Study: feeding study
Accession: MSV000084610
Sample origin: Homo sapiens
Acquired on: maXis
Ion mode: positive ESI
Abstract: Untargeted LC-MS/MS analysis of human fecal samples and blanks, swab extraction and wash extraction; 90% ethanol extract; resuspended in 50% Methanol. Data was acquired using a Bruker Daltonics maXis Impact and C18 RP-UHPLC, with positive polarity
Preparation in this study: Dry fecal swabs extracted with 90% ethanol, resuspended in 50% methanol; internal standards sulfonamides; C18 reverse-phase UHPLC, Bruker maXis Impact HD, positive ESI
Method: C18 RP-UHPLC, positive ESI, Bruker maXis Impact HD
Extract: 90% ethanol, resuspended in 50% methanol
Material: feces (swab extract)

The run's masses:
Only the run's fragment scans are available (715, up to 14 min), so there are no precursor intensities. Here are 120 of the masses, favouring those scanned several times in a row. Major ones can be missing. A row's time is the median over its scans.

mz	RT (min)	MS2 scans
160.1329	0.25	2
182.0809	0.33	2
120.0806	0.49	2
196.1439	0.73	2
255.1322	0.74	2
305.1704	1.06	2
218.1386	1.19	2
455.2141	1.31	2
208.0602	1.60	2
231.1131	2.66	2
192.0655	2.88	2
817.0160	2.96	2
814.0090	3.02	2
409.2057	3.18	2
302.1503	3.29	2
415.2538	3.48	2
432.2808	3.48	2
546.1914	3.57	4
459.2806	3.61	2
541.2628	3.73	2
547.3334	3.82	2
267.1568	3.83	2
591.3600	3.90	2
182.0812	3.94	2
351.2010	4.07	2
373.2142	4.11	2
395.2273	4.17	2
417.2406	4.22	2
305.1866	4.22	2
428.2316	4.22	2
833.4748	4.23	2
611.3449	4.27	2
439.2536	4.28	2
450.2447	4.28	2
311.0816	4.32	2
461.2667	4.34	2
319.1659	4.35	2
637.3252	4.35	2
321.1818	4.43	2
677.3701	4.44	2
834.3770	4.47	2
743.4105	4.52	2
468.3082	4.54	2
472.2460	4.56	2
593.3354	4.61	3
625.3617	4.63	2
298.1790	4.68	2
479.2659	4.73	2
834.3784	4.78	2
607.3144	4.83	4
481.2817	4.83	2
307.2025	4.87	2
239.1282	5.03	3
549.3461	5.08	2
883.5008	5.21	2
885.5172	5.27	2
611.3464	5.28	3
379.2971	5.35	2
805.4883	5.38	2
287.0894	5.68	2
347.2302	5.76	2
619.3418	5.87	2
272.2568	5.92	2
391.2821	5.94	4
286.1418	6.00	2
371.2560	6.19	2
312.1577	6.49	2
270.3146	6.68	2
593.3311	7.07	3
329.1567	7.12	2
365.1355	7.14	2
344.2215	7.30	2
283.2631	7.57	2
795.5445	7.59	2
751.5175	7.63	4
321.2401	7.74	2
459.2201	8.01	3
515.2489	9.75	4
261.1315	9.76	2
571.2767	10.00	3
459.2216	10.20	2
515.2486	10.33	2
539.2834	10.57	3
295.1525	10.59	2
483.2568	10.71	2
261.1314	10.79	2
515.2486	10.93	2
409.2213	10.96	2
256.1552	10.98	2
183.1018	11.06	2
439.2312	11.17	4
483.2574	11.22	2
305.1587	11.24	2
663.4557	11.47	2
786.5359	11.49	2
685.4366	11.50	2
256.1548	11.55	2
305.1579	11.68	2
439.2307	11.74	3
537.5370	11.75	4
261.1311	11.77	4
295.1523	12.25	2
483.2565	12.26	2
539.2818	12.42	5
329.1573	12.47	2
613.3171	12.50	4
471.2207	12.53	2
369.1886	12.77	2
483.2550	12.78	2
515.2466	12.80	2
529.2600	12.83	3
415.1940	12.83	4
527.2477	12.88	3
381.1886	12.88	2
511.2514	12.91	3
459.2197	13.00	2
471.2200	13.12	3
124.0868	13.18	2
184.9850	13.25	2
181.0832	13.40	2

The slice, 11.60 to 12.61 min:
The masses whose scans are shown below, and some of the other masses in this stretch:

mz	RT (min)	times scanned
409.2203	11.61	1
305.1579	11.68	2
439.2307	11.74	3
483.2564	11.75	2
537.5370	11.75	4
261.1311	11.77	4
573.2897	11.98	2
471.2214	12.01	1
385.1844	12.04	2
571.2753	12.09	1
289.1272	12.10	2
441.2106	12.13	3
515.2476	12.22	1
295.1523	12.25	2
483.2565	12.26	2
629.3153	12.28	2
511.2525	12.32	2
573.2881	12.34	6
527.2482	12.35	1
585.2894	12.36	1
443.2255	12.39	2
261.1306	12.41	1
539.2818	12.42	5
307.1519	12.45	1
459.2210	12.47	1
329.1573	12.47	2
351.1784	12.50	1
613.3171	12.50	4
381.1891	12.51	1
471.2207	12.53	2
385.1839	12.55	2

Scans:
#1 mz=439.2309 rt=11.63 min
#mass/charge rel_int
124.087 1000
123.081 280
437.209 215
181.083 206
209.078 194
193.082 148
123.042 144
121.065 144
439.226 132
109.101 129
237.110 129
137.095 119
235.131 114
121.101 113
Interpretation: Low-mass fragments fit 109.101 C8H13+. Candidate ion formulas, none certain: C21H36NaO8+ 0.17. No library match.

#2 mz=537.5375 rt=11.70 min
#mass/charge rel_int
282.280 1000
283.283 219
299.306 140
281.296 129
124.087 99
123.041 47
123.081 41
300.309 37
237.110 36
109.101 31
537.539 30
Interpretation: [M+H]+ of C34H68N2O2; a weak lead is N-[2-(hexadecanoylamino)ethyl]hexadecanamide, CCCCCCCCCCCCCCCC(=O)NCCNC(=O)CCCCCCCCCCCCCCC or something close to it. (p = 0.64). Likely class: Fatty Acyls.
Peaks:
- 281.296 C18H37N2+
- 282.280 C18H36NO+
- 299.306 C18H39N2O+
- 537.539 C34H69N2O2+ precursor

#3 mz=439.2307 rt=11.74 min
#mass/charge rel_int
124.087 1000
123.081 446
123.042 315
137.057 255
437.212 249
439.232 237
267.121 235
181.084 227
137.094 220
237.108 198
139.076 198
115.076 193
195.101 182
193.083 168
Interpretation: Candidate ion formulas, none certain: C21H36NaO8+ 0.15. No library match.

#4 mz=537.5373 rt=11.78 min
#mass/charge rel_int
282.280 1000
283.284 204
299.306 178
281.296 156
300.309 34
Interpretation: [M+H]+ of C34H68N2O2; a weak lead is N-[2-(hexadecanoylamino)ethyl]hexadecanamide, CCCCCCCCCCCCCCCC(=O)NCCNC(=O)CCCCCCCCCCCCCCC or something close to it. (p = 0.68). Likely class: Fatty Acyls.
Peaks:
- 281.296 C18H37N2+
- 282.280 C18H36NO+
- 299.306 C18H39N2O+

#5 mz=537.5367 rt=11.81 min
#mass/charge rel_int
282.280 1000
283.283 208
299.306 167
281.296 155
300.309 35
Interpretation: [M+H]+ of C34H68N2O2; a weak lead is N-[2-(hexadecanoylamino)ethyl]hexadecanamide, CCCCCCCCCCCCCCCC(=O)NCCNC(=O)CCCCCCCCCCCCCCC or something close to it. (p = 0.68). Likely class: Fatty Acyls.
Peaks:
- 281.296 C18H37N2+
- 282.280 C18H36NO+
- 299.306 C18H39N2O+

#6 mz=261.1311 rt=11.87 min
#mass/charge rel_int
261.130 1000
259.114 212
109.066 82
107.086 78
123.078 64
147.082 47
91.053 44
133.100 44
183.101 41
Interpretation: Low-mass fragments fit 107.086 C8H11+. Candidate ion formulas, none certain: C10H22NaO6+ 0.12. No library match.

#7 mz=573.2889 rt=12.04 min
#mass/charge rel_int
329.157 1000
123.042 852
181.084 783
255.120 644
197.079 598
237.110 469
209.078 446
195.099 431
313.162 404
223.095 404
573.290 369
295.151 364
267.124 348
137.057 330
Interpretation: Candidate ion formulas, none certain: C26H46NaO12+ 0.11. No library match.

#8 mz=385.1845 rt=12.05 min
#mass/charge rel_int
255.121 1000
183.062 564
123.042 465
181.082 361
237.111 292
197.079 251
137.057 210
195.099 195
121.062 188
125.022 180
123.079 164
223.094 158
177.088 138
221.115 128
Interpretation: Tentative composition C17H30NaO8+. (p = 0.60).
Peaks:
- 121.062 C6H10NaO+
- 177.088 C9H14NaO2+
- 181.082 C8H14NaO3+
- 183.062 C7H12NaO4+
- 221.115 C11H18NaO3+
- 223.094 C10H16NaO4+
- 237.111 C11H18NaO4+

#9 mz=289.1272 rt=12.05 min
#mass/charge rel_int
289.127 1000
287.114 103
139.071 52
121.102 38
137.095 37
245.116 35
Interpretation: Tentative composition C12H18N4NaO3+. This scan alone may not settle the call.

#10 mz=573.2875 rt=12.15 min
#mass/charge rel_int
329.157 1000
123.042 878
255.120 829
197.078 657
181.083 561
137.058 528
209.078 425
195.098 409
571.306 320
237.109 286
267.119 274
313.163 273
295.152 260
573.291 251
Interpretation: Candidate ion formulas, none certain: C26H46NaO12+ 0.09. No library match.

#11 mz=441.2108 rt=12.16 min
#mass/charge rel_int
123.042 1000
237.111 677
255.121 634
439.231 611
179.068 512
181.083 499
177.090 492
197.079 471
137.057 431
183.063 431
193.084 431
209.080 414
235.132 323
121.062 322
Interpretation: Formula: undetermined. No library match.

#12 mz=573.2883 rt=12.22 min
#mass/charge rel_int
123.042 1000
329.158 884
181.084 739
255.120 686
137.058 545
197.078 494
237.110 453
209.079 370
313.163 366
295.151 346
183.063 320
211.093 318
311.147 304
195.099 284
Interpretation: Candidate ion formulas, none certain: C26H46NaO12+ 0.09. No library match.

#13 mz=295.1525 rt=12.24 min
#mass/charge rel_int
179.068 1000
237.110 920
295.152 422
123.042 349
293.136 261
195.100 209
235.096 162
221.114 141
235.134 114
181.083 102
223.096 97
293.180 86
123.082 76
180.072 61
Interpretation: Tentative composition C14H24NaO5+. (p = 0.80).
Possible structures for C14H24O5 [M+Na]+ (probability):
- 1,2-bis[(4S)-2,2-dimethyl-1,3-dioxolan-4-yl]but-3-en-2-ol, C=CC(O)(CC1COC(C)(C)O1)C1COC(C)(C)O1 (16%)
- other (84%)
Peaks:
- 179.068 C8H12NaO3+
- 181.083 C8H14NaO3+
- 221.114 C11H18NaO3+
- 235.096 C11H16NaO4+
- 235.134 C14H19O3+
- 295.152 C14H24NaO5+ precursor

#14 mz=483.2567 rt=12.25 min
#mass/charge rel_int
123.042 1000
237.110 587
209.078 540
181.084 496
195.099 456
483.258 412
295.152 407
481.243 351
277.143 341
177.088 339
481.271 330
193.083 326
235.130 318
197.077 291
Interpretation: Candidate ion formulas, none certain: C23H40NaO9+ 0.13. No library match.

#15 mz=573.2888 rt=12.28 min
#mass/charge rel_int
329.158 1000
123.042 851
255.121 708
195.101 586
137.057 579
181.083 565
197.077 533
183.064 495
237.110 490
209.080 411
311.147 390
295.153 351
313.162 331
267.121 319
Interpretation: Candidate ion formulas, none certain: C26H46NaO12+ 0.11. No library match.

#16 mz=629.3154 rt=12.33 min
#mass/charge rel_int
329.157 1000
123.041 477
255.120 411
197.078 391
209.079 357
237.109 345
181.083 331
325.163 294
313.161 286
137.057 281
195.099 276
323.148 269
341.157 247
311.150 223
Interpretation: Candidate ion formulas, none certain: C29H50NaO13+ 0.09. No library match.

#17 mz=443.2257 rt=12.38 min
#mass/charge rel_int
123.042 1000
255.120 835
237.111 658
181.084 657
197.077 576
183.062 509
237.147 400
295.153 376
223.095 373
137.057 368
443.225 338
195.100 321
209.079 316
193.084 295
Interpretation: Tentative composition C20H36NaO9+. This scan alone may not settle the call. (p = 0.70).
Peaks:
- 183.062 C7H12NaO4+
- 197.077 C8H14NaO4+
- 295.153 C14H24NaO5+
- 443.225 C20H36NaO9+ precursor

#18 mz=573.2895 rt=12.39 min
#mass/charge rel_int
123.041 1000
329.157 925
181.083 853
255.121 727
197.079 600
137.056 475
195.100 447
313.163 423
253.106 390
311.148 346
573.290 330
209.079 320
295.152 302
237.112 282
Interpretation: Candidate ion formulas, none certain: C26H46NaO12+ 0.08. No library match.

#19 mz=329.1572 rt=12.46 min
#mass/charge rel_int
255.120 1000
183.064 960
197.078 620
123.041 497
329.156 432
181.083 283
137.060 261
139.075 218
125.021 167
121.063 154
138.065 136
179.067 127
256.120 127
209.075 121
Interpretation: Candidate ion formulas, none certain: C14H26NaO7+ 0.10. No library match.

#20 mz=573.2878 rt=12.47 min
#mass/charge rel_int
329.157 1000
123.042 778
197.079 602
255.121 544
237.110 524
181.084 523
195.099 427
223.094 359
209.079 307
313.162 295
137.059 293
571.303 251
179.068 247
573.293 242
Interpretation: Candidate ion formulas, none certain: C26H46NaO12+ 0.10. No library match.

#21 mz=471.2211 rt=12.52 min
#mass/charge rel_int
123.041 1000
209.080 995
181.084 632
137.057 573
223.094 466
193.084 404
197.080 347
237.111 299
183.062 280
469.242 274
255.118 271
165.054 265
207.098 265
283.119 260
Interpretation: Candidate ion formulas, none certain: C21H36NaO10+ 0.09. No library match.

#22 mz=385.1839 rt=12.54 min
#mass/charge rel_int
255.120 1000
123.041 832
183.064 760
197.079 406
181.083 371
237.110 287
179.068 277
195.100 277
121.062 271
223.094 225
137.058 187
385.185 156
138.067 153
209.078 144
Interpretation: Tentative composition C17H30NaO8+. (p = 0.60).
Peaks:
- 121.062 C6H10NaO+
- 181.083 C8H14NaO3+
- 223.094 C10H16NaO4+
- 237.110 C11H18NaO4+
- 385.185 C17H30NaO8+ precursor

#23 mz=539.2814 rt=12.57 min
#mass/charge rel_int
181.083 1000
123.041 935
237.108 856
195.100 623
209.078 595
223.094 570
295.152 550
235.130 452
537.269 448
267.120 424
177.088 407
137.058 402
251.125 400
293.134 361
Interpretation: Candidate ion formulas, none certain: C26H44NaO10+ 0.12. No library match.

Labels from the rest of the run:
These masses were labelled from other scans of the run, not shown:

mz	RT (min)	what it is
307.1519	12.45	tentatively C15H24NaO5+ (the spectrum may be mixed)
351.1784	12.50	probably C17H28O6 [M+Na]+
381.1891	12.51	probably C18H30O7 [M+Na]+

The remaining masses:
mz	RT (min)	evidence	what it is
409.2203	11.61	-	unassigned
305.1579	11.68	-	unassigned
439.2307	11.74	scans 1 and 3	unassigned
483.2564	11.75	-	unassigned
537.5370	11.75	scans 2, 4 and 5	tentatively N-[2-(hexadecanoylamino)ethyl]hexadecanamide or an isomer, C34H68N2O2 [M+H]+, usually a lab contaminant
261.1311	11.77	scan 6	unassigned
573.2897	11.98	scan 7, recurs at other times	unassigned (perhaps background, or a peak's tail)
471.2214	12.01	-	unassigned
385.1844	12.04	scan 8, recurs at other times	tentatively C17H30NaO8+ (perhaps background, or a peak's tail)
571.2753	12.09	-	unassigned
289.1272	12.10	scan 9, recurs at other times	tentatively C12H18N4NaO3+ (perhaps background, or a peak's tail)
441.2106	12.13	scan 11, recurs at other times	unassigned (perhaps background, or a peak's tail)
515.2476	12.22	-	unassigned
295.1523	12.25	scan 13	tentatively C14H24NaO5+
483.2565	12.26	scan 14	unassigned
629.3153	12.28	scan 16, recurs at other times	unassigned (perhaps background, or a peak's tail)
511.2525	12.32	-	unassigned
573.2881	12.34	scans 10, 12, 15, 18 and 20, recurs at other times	unassigned (perhaps background, or a peak's tail)
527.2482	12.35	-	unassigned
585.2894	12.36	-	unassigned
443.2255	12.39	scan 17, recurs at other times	tentatively C20H36NaO9+ (perhaps background, or a peak's tail)
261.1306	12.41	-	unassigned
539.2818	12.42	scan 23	unassigned
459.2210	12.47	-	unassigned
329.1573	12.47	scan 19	unassigned
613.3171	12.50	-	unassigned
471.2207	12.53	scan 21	unassigned
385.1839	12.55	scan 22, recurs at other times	tentatively C17H30NaO8+ (perhaps background, or a peak's tail)